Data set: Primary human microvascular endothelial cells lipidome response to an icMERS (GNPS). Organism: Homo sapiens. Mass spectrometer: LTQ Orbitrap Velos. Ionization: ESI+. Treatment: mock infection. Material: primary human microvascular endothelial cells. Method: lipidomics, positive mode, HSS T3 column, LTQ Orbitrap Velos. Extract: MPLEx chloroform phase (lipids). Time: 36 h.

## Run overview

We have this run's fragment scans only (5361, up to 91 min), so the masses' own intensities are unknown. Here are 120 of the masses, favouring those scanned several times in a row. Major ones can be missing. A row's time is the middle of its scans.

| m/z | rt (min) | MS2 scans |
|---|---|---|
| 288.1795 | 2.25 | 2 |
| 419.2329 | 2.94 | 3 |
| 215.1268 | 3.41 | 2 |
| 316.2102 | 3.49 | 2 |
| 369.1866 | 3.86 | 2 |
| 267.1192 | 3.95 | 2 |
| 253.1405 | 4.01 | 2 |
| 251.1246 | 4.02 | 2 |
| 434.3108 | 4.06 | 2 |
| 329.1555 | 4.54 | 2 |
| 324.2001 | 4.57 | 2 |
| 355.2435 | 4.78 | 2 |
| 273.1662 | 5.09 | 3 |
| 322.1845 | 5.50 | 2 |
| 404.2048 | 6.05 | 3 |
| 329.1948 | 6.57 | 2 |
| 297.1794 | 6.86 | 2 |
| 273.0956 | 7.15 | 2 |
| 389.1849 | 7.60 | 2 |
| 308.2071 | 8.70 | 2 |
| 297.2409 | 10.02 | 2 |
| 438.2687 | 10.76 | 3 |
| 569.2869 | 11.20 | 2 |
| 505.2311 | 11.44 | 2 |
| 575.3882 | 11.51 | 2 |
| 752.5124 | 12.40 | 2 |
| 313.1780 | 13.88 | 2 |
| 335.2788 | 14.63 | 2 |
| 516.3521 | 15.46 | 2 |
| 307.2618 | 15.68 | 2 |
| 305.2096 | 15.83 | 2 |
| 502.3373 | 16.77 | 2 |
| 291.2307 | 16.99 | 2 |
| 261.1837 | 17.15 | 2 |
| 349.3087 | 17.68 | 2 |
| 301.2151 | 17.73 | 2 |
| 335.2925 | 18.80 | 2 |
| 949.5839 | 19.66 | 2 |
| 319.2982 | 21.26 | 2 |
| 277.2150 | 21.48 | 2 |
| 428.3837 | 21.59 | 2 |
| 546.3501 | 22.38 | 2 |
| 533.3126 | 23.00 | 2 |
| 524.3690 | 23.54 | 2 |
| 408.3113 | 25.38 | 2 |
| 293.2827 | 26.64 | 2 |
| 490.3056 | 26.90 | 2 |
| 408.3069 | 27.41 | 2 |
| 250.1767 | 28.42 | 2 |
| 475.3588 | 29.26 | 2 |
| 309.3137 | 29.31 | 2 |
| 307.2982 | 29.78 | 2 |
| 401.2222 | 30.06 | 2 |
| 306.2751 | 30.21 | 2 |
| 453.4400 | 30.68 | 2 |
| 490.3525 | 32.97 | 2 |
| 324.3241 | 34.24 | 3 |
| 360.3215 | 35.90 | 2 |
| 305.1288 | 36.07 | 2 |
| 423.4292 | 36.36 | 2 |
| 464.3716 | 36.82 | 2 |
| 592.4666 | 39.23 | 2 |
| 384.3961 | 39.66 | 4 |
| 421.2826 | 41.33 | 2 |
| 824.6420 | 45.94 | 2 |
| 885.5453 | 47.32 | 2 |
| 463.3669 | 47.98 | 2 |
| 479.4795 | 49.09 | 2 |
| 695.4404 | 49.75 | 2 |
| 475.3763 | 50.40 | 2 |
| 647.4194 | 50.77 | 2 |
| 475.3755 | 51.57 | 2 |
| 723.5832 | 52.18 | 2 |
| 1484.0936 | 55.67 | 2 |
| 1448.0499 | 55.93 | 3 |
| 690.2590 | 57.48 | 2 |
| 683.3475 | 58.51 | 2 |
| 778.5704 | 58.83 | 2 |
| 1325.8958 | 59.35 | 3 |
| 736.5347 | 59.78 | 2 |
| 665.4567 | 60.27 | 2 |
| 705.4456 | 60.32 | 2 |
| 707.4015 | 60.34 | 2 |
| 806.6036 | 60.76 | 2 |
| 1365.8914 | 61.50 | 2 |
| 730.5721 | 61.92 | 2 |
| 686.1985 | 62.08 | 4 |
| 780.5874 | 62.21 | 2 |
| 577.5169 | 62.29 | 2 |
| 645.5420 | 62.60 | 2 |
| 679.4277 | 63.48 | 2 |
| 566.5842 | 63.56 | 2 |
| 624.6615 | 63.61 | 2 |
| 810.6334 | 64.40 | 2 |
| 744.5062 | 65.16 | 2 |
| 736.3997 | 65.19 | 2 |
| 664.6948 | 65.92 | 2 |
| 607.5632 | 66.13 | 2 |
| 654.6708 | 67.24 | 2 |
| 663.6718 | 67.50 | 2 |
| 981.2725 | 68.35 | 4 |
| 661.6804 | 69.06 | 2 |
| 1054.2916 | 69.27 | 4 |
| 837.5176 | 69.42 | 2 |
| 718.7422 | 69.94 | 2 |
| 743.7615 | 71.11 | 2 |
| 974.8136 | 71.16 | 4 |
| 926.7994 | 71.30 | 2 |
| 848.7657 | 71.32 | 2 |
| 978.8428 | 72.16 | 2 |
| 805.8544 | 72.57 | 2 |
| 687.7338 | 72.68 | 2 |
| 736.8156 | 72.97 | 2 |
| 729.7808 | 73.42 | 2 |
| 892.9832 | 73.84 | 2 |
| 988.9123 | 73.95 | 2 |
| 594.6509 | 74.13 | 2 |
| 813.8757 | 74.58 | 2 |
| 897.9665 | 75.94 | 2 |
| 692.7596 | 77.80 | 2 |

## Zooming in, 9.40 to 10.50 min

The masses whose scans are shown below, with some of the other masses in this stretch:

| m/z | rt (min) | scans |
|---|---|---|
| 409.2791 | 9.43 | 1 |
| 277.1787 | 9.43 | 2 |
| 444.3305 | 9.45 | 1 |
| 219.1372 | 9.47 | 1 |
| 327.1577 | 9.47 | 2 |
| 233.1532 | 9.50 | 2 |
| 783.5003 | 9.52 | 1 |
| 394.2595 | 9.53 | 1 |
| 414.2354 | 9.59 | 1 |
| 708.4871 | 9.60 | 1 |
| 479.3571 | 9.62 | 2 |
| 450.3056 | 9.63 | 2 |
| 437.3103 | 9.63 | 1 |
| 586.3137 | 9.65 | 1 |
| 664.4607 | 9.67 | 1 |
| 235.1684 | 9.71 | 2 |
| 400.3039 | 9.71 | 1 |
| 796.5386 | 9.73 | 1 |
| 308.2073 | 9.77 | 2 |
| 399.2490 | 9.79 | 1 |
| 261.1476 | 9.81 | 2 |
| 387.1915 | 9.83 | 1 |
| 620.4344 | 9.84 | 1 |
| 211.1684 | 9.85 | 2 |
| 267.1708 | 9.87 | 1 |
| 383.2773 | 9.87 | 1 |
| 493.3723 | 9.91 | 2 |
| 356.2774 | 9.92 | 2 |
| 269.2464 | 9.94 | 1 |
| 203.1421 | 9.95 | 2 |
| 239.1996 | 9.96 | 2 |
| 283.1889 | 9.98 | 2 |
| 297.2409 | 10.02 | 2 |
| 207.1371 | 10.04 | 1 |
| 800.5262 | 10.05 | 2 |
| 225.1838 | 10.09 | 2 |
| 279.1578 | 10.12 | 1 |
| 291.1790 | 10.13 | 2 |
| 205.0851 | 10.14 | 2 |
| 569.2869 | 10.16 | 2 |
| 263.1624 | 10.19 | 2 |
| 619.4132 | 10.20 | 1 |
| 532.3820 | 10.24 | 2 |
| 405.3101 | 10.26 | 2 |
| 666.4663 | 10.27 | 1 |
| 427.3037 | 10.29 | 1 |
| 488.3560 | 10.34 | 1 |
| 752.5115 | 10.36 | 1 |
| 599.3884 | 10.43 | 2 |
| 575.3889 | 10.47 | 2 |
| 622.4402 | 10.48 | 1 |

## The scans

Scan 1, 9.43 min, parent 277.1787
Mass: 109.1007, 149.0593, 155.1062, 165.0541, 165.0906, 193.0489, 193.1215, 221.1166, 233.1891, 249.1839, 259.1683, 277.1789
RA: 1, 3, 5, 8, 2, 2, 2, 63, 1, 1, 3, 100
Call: Ion formula C17H25O3+; adduct and structure open.
Assigned peaks:
149.0593 = C9H9O2+ (loss of C8H16O)
155.1062 = C9H15O2+ (loss of C8H10O)
165.0541 = C9H9O3+ (loss of C8H16)
221.1166 = C13H17O3+ (loss of C4H8)
259.1683 = C17H23O2+ (loss of H2O)
277.1789 = precursor

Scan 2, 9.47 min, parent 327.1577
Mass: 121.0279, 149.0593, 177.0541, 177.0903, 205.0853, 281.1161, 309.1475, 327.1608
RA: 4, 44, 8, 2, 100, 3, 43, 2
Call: Ion formula C20H23O4+; adduct and structure open. Likely class: Organooxygen compounds.
Assigned peaks:
149.0593 = C9H9O2+ (loss of C11H14O2)
177.0541 = C10H9O3+ (loss of C10H14O)
205.0853 = C12H13O3+ (loss of C8H10O)
309.1475 = C20H21O3+ (loss of H2O)
327.1608 = precursor

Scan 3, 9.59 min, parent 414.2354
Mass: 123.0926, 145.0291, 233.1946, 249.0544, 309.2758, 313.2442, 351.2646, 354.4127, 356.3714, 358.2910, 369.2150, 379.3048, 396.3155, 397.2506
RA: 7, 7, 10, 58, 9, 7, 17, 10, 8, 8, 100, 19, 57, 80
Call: Ion formula probably C21H33N3NaO4+. Another ion of the same compound would help confirm this.

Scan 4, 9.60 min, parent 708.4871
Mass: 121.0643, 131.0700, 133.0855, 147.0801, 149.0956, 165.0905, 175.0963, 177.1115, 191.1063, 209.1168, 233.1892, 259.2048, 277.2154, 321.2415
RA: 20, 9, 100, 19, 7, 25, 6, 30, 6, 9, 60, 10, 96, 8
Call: C36H70NO12+; most likely C36H66O12 as [M+NH4]+. No structure assigned.
Ranked candidates for C36H66O12 [M+NH4]+:
Octoxynol-11, CC(C)(C)CC(C)(C)c1ccc(OCCOCCOCCOCCOCCOCCOCCOCCOCCOCCOCCO)cc1 (44%)
CCCCCCCCc1ccc(OCCOCCOCCOCCOCCOCCOCCOCCOCCOCCOCCO)cc1 (20%)
none of these (36%)
Assigned peaks:
121.0643 = C8H9O+
131.0700 = C6H11O3+
133.0855 = C6H13O3+
147.0801 = C10H11O+
149.0956 = C10H13O+
165.0905 = C10H13O2+
175.0963 = C8H15O4+
177.1115 = C8H17O4+
191.1063 = C12H15O2+
209.1168 = C12H17O3+
233.1892 = C16H25O+
259.2048 = C18H27O+
277.2154 = C18H29O2+
321.2415 = C20H33O3+

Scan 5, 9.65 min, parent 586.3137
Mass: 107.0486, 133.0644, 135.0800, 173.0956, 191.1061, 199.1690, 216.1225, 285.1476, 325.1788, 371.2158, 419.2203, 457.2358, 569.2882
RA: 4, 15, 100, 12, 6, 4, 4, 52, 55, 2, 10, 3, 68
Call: Ion formula C36H44NO6+; adduct and structure open.
Assigned peaks:
133.0644 = C9H9O+
135.0800 = C9H11O+
173.0956 = C12H13O+
191.1061 = C12H15O2+
199.1690 = C12H23O2+
285.1476 = C18H21O3+
325.1788 = C21H25O3+
419.2203 = C27H31O4+ (loss of C9H13NO2)
569.2882 = C36H41O6+ (loss of NH3)

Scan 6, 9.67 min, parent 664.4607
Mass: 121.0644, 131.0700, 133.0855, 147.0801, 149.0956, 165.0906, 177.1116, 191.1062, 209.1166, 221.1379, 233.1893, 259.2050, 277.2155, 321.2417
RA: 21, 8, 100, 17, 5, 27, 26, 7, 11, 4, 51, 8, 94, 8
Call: C34H66NO11+; most likely C34H62O11 as [M+NH4]+. No structure assigned. Likely class: Benzene and substituted derivatives.
Ranked candidates for C34H62O11 [M+NH4]+:
Oxtoxynol-10, CC(C)(C)CC(C)(C)c1ccc(OCCOCCOCCOCCOCCOCCOCCOCCOCCOCCO)cc1 (47%)
CCCCCCCCc1ccc(OCCOCCOCCOCCOCCOCCOCCOCCOCCOCCO)cc1 (9%)
CCCCCC(C)(C)c1ccc(OCCOCCOCCOCCOCCOCCOCCOCCOCCOCCO)cc1 (3%)
none of these (41%)
Assigned peaks:
121.0644 = C8H9O+
131.0700 = C6H11O3+
133.0855 = C6H13O3+
147.0801 = C10H11O+
149.0956 = C10H13O+
165.0906 = C10H13O2+
177.1116 = C8H17O4+
191.1062 = C12H15O2+
209.1166 = C12H17O3+
221.1379 = C10H21O5+
233.1893 = C16H25O+
259.2050 = C18H27O+
277.2155 = C18H29O2+
321.2417 = C20H33O3+

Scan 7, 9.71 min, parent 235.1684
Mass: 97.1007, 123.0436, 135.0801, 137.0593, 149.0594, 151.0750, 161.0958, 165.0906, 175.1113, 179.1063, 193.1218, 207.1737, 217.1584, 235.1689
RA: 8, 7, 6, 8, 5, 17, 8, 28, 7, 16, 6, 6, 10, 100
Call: C15H23O2+; most likely C15H22O2 as [M+H]+. No structure assigned.
Assigned peaks:
97.1007 = C7H13+ (loss of C8H10O2)
123.0436 = C7H7O2+ (loss of C8H16)
135.0801 = C9H11O+ (loss of C6H12O)
137.0593 = C8H9O2+ (loss of C7H14)
149.0594 = C9H9O2+ (loss of C6H14)
151.0750 = C9H11O2+ (loss of C6H12)
161.0958 = C11H13O+ (loss of C4H10O)
165.0906 = C10H13O2+ (loss of C5H10)
175.1113 = C12H15O+ (loss of C3H8O)
179.1063 = C11H15O2+ (loss of C4H8)
193.1218 = C12H17O2+ (loss of C3H6)
207.1737 = C14H23O+ (loss of CO)
217.1584 = C15H21O+ (loss of H2O)
235.1689 = precursor

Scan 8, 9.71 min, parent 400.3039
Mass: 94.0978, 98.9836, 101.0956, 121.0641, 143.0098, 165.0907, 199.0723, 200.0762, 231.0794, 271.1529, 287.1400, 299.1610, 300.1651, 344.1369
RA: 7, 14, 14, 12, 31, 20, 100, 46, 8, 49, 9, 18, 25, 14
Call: Ion formula C22H42NO5+; adduct and structure open. This scan alone may not settle the call. Some main peaks are unassigned, so the spectrum may be mixed.

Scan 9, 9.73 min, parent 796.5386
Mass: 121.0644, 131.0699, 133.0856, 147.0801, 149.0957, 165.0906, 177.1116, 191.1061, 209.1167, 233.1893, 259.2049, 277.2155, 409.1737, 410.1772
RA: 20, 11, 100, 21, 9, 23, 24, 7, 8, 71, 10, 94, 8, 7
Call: C40H78NO14+; most likely C40H74O14 as [M+NH4]+. No structure assigned.
Ranked candidates for C40H74O14 [M+NH4]+:
Triton X-100.13, CC(C)(C)CC(C)(C)c1ccc(OCCOCCOCCOCCOCCOCCOCCOCCOCCOCCOCCOCCOCCO)cc1 (46%)
CCCCCCCCc1ccc(OCCOCCOCCOCCOCCOCCOCCOCCOCCOCCOCCOCCOCCO)cc1 (13%)
none of these (41%)
Assigned peaks:
121.0644 = C8H9O+
131.0699 = C6H11O3+
133.0856 = C6H13O3+
147.0801 = C10H11O+
149.0957 = C10H13O+
165.0906 = C10H13O2+
177.1116 = C8H17O4+
191.1061 = C12H15O2+
209.1167 = C12H17O3+
233.1893 = C16H25O+
259.2049 = C18H27O+
277.2155 = C18H29O2+

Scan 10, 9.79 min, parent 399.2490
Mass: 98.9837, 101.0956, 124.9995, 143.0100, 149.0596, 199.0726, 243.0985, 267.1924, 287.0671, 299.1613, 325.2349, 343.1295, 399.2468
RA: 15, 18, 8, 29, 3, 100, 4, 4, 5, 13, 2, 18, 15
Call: Formula C18H39O7P, ion [M+H]+. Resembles Tri(butoxyethyl)phosphate (CCCCOCCOP(=O)(OCCOCCCC)OCCOCCCC) but not peak for peak; possibly an isomer.
Assigned peaks:
124.9995 = C2H6O4P+
143.0100 = C2H8O5P+
199.0726 = C6H16O5P+
243.0985 = C8H20O6P+ (loss of C10H20O)
299.1613 = C12H28O6P+ (loss of C6H12O)
399.2468 = precursor

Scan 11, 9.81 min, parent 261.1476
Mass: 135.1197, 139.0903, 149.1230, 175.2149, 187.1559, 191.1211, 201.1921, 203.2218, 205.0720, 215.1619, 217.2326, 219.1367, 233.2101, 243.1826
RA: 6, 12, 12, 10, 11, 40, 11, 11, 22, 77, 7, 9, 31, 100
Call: Ion formula C16H21O3+; adduct and structure open. This scan alone may not settle the call. Some main peaks are unassigned, so the spectrum may be mixed.

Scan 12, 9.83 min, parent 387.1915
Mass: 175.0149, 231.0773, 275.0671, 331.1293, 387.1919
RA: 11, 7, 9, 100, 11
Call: Neutral losses: C4H8 to 331.1293. Candidate ion formulas, none certain: C19H32O6P+, score 0.54; C24H28NaO3+, score 0.08. Top candidate: [M+H]+ of C19H31O6P. Assuming C19H32O6P+: fragment formulas: 331.1293 C15H24O6P+, 275.0671 C11H16O6P+, 231.0773 C10H16O4P+, 175.0149 C6H8O4P+. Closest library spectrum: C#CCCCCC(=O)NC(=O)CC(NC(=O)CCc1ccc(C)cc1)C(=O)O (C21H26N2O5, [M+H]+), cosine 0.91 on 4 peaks; too weak to name it.

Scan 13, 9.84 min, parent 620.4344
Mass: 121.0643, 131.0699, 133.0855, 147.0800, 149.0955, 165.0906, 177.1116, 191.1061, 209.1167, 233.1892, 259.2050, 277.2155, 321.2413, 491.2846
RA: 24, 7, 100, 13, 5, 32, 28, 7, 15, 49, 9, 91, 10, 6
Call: C32H62NO10+; most likely C32H58O10 as [M+NH4]+. No structure assigned. Likely class: Benzene and substituted derivatives.
Ranked candidates for C32H58O10 [M+NH4]+:
Igepal CA, CC(C)(C)CC(C)(C)c1ccc(OCCOCCOCCOCCOCCOCCOCCOCCOCCO)cc1 (44%)
CCCCCCCCc1ccc(OCCOCCOCCOCCOCCOCCOCCOCCOCCO)cc1 (14%)
none of these (42%)
Assigned peaks:
121.0643 = C8H9O+
131.0699 = C6H11O3+
133.0855 = C6H13O3+
147.0800 = C10H11O+
149.0955 = C10H13O+
165.0906 = C10H13O2+
177.1116 = C8H17O4+
191.1061 = C12H15O2+
209.1167 = C12H17O3+
233.1892 = C16H25O+
259.2050 = C18H27O+
277.2155 = C18H29O2+
321.2413 = C20H33O3+
491.2846 = C24H43O10+ (loss of C8H19N)

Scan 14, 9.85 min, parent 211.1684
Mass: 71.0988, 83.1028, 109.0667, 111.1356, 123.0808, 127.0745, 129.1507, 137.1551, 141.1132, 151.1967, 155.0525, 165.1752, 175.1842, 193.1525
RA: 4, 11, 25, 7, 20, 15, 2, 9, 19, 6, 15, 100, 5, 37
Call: Ion formula C13H23O2+; adduct and structure open. This scan alone may not settle the call. Some main peaks are unassigned, so the spectrum may be mixed.

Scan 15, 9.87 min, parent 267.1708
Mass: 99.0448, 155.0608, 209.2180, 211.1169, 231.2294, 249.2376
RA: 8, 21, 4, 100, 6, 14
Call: Ion formula probably C12H28O4P+. This scan alone may not settle the call. Some main peaks are unassigned, so the spectrum may be mixed.

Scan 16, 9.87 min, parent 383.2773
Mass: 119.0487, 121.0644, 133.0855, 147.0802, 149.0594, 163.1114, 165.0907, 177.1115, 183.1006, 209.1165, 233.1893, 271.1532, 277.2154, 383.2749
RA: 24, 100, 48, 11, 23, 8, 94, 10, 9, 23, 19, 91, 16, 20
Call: Ion formula C22H39O5+; adduct and structure open. Likely class: Benzene and substituted derivatives.
Assigned peaks:
119.0487 = C8H7O+
121.0644 = C8H9O+
147.0802 = C10H11O+
149.0594 = C9H9O2+
163.1114 = C11H15O+
165.0907 = C10H13O2+
183.1006 = C10H15O3+
209.1165 = C12H17O3+ (loss of C10H22O2)
233.1893 = C16H25O+ (loss of C6H14O4)
271.1532 = C14H23O5+ (loss of C8H16)
277.2154 = C18H29O2+ (loss of C4H10O3)
383.2749 = precursor

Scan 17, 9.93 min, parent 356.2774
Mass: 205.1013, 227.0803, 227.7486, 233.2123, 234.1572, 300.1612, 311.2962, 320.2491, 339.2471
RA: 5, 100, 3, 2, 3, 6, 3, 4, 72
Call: Ion formula probably C20H38NO4+. Some main peaks are unassigned, so the spectrum may be mixed.

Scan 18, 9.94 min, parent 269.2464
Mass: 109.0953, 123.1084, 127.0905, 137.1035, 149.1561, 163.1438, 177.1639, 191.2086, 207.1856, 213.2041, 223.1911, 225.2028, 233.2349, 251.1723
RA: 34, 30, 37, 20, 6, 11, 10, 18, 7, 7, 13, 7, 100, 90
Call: Ion formula C17H33O2+; adduct and structure open. This scan alone may not settle the call. Some main peaks are unassigned, so the spectrum may be mixed.

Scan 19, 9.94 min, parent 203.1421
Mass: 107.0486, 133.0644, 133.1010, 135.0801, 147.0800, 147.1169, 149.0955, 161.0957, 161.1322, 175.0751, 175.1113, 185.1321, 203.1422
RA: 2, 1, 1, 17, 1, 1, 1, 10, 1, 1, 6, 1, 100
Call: Ion formula C14H19O+; adduct and structure open.
Assigned peaks:
107.0486 = C7H7O+ (loss of C7H12)
133.0644 = C9H9O+ (loss of C5H10)
133.1010 = C10H13+ (loss of C4H6O)
135.0801 = C9H11O+ (loss of C5H8)
147.0800 = C10H11O+ (loss of C4H8)
147.1169 = C11H15+ (loss of C3H4O)
149.0955 = C10H13O+ (loss of C4H6)
161.0957 = C11H13O+ (loss of C3H6)
161.1322 = C12H17+ (loss of C2H2O)
175.1113 = C12H15O+ (loss of C2H4)
203.1422 = precursor

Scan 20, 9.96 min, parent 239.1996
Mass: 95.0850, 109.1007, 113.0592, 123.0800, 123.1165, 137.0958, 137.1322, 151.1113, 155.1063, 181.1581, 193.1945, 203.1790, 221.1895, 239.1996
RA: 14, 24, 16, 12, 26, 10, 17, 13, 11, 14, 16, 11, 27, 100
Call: C15H27O2+; most likely C15H26O2 as [M+H]+. No structure assigned.
Assigned peaks:
95.0850 = C7H11+ (loss of C8H16O2)
109.1007 = C8H13+ (loss of C7H14O2)
113.0592 = C6H9O2+ (loss of C9H18)
123.0800 = C8H11O+ (loss of C7H16O)
123.1165 = C9H15+ (loss of C6H12O2)
137.0958 = C9H13O+ (loss of C6H14O)
137.1322 = C10H17+ (loss of C5H10O2)
151.1113 = C10H15O+ (loss of C5H12O)
155.1063 = C9H15O2+ (loss of C6H12)
181.1581 = C12H21O+ (loss of C3H6O)
193.1945 = C14H25+ (loss of CH2O2)
203.1790 = C15H23+ (loss of 2 H2O)
221.1895 = C15H25O+ (loss of H2O)
239.1996 = precursor

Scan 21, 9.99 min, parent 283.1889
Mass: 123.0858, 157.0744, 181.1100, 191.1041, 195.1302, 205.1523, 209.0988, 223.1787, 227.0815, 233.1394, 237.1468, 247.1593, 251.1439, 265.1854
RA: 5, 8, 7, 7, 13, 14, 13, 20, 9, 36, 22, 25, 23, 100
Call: Ion formula probably C16H27O4+. This scan alone may not settle the call. Some main peaks are unassigned, so the spectrum may be mixed.

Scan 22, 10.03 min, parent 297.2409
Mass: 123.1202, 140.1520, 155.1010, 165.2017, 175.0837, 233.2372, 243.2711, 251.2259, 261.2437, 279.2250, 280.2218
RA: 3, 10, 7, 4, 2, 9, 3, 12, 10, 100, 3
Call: Ion formula probably C18H33O3+. Some main peaks are unassigned, so the spectrum may be mixed.

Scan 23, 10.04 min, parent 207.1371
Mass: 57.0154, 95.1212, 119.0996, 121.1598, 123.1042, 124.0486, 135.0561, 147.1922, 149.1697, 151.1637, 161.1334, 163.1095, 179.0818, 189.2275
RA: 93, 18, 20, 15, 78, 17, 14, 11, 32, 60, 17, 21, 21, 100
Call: Ion formula C13H19O2+; adduct and structure open. This scan alone may not settle the call. Some main peaks are unassigned, so the spectrum may be mixed.

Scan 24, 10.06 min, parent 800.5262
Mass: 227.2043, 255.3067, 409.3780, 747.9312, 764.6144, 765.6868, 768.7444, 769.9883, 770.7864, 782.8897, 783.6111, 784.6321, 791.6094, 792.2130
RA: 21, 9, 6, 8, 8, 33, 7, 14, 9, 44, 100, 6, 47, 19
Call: Ion formula probably C42H70N7O8+. Another ion of the same compound would help confirm this. Some main peaks are unassigned, so the spectrum may be mixed.

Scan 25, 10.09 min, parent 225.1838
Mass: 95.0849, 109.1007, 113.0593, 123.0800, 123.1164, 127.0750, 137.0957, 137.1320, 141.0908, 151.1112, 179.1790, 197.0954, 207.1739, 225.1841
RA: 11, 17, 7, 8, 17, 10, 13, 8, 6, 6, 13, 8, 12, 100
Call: Ion formula C14H25O2+; adduct and structure open.
Assigned peaks:
95.0849 = C7H11+ (loss of C7H14O2)
109.1007 = C8H13+ (loss of C6H12O2)
113.0593 = C6H9O2+ (loss of C8H16)
123.0800 = C8H11O+ (loss of C6H14O)
123.1164 = C9H15+ (loss of C5H10O2)
127.0750 = C7H11O2+ (loss of C7H14)
137.0957 = C9H13O+ (loss of C5H12O)
137.1320 = C10H17+ (loss of C4H8O2)
141.0908 = C8H13O2+ (loss of C6H12)
151.1112 = C10H15O+ (loss of C4H10O)
179.1790 = C13H23+ (loss of CH2O2)
207.1739 = C14H23O+ (loss of H2O)
225.1841 = precursor

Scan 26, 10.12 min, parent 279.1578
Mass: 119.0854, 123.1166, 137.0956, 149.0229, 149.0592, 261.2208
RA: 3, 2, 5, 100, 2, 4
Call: C16H23O4+; most likely C16H22O4 as [M+H]+. No structure assigned.
Assigned peaks:
137.0956 = C9H13O+ (loss of C7H10O3)
149.0229 = C8H5O3+ (loss of C8H18O)

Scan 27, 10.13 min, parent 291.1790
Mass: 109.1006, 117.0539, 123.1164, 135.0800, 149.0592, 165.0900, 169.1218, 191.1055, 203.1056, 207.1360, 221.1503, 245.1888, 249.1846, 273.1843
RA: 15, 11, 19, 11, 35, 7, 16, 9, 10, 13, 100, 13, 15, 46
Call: Ion formula probably C14H27O6+. The call may need more than this one scan.

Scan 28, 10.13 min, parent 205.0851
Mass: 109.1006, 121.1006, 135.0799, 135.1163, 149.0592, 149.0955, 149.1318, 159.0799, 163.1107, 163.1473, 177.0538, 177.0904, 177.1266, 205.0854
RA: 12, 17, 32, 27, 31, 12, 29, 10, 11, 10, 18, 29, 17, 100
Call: Ion formula C12H13O3+; adduct and structure open. This scan alone may not settle the call.
Assigned peaks:
121.1006 = C9H13+ (loss of C3O3)
135.0799 = C9H11O+ (loss of C3H2O2)
149.0592 = C9H9O2+ (loss of C3H4O)
149.0955 = C10H13O+ (loss of C2O2)
159.0799 = C11H11O+ (loss of CH2O2)
177.0538 = C10H9O3+ (loss of C2H4)
177.0904 = C11H13O2+ (loss of CO)
205.0854 = precursor

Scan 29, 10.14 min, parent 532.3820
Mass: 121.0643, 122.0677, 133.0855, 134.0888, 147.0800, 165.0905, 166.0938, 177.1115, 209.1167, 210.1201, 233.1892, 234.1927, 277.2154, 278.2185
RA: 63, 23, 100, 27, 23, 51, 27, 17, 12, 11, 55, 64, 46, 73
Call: Tentatively CC(C)(C)CC(C)(C)c1ccc(OCCOCCOCCOCCOCCOCCOCCO)cc1 or a related isomer (C28H50O8, [M+NH4]+). Likely class: Benzene and substituted derivatives.
Ranked candidates for C28H50O8 [M+NH4]+:
CC(C)(C)CC(C)(C)c1ccc(OCCOCCOCCOCCOCCOCCOCCO)cc1 (41%)
CCCCCC(C)(C)c1ccc(OCCOCCOCCOCCOCCOCCOCCO)cc1 (3%)
none of these (56%)
Assigned peaks:
121.0643 = C8H9O+
147.0800 = C10H11O+
165.0905 = C10H13O2+
209.1167 = C12H17O3+
233.1892 = C16H25O+
277.2154 = C18H29O2+

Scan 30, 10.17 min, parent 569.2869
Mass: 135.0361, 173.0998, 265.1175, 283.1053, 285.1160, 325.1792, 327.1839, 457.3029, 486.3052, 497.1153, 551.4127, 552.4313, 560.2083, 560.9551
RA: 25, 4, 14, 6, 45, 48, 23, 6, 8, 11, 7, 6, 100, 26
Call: Ion formula probably C36H41O6+. This scan alone may not settle the call. Some main peaks are unassigned, so the spectrum may be mixed.

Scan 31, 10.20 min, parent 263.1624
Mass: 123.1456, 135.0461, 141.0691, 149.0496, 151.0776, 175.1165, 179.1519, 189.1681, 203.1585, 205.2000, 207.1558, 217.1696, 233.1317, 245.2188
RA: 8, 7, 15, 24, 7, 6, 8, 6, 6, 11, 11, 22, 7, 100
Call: Ion formula C16H23O3+; adduct and structure open. This scan alone may not settle the call. Some main peaks are unassigned, so the spectrum may be mixed.

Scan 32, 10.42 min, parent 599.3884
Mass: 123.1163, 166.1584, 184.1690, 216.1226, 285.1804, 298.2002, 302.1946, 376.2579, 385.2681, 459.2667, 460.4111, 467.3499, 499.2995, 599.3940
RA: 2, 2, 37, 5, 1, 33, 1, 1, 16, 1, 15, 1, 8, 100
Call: By mass alone: 166.1584 C11H20N+. Candidate ion formulas, none certain: C31H55N2O9+, score 0.32. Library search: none.

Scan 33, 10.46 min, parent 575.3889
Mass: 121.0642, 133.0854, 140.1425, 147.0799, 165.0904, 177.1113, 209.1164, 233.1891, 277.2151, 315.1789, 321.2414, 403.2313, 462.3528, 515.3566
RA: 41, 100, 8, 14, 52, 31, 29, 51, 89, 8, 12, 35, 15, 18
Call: By mass alone: 140.1425 C9H18N+, 133.0854 C6H13O3+. Often a marker: 133.0854 (polyethylene glycol unit); isomers are possible. Candidate ion formulas, none certain: C29H55N2O9+, score 0.18. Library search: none.

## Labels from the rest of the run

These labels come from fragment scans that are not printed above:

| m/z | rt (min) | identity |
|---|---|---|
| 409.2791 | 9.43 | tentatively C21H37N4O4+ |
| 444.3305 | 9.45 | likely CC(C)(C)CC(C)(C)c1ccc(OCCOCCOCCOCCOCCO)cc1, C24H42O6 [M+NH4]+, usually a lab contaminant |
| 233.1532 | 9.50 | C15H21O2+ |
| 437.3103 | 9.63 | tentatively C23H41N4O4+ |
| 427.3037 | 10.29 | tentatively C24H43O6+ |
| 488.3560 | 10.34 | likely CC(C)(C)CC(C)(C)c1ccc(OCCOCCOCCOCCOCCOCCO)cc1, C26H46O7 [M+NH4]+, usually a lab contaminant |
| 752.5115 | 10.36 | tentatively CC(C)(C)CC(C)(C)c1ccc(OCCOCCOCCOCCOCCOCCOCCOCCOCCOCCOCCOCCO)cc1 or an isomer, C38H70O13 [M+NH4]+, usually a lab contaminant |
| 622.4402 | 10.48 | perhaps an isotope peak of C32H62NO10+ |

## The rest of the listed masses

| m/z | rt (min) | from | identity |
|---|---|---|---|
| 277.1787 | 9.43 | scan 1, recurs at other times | C17H25O3+ (perhaps background, or a peak's tail) |
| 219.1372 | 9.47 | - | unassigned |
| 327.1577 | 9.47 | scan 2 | C20H23O4+ |
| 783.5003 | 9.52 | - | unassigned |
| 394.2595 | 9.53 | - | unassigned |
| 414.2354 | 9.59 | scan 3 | tentatively C21H33N3NaO4+ |
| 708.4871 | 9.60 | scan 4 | probably C36H66O12 [M+NH4]+ |
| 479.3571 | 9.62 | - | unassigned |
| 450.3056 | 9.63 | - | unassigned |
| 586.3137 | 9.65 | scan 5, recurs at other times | C36H44NO6+ (perhaps background, or a peak's tail) |
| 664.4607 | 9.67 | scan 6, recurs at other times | probably C34H62O11 [M+NH4]+ (perhaps background, or a peak's tail) |
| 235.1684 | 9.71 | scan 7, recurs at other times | probably C15H22O2 [M+H]+ (perhaps background, or a peak's tail) |
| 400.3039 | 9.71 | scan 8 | probably C22H42NO5+ (the spectrum may be mixed) |
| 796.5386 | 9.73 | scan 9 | probably C40H74O14 [M+NH4]+ |
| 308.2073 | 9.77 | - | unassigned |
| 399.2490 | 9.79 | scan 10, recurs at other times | tentatively Tri(butoxyethyl)phosphate or an isomer, C18H39O7P [M+H]+, usually a lab contaminant (perhaps background, or a peak's tail) |
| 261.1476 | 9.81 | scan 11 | probably C16H21O3+ (the spectrum may be mixed) |
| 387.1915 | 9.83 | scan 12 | unassigned |
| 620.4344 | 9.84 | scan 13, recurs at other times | probably C32H58O10 [M+NH4]+ (perhaps background, or a peak's tail) |
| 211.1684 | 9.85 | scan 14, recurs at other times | probably C13H23O2+ (the spectrum may be mixed) (perhaps background, or a peak's tail) |
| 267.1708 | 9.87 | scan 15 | tentatively C12H28O4P+ (the spectrum may be mixed) |
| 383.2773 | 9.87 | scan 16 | C22H39O5+ |
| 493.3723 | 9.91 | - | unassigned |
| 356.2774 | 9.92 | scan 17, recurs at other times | tentatively C20H38NO4+ (the spectrum may be mixed) (perhaps background, or a peak's tail) |
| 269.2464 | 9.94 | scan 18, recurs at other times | probably C17H33O2+ (the spectrum may be mixed) (perhaps background, or a peak's tail) |
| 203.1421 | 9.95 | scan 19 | C14H19O+ |
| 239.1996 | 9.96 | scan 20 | probably C15H26O2 [M+H]+ |
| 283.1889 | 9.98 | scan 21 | tentatively C16H27O4+ (the spectrum may be mixed) |
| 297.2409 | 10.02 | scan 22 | tentatively C18H33O3+ (the spectrum may be mixed) |
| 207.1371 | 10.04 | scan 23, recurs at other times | probably C13H19O2+ (the spectrum may be mixed) (perhaps background, or a peak's tail) |
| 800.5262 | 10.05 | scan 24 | tentatively C42H70N7O8+ (the spectrum may be mixed) |
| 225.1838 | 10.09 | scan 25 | C14H25O2+ |
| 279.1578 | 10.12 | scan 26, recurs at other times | probably C16H22O4 [M+H]+ (perhaps background, or a peak's tail) |
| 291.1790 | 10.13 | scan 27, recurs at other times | tentatively C14H27O6+ (perhaps background, or a peak's tail) |
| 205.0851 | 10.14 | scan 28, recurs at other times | probably C12H13O3+ (perhaps background, or a peak's tail) |
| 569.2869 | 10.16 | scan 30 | tentatively C36H41O6+ (the spectrum may be mixed) |
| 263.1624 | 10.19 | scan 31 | probably C16H23O3+ (the spectrum may be mixed) |
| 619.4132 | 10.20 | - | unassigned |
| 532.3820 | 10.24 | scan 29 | tentatively CC(C)(C)CC(C)(C)c1ccc(OCCOCCOCCOCCOCCOCCOCCO)cc1 or an isomer, C28H50O8 [M+NH4]+, usually a lab contaminant |
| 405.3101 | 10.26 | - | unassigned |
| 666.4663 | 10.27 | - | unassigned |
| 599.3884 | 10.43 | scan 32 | unassigned |
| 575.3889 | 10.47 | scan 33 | unassigned |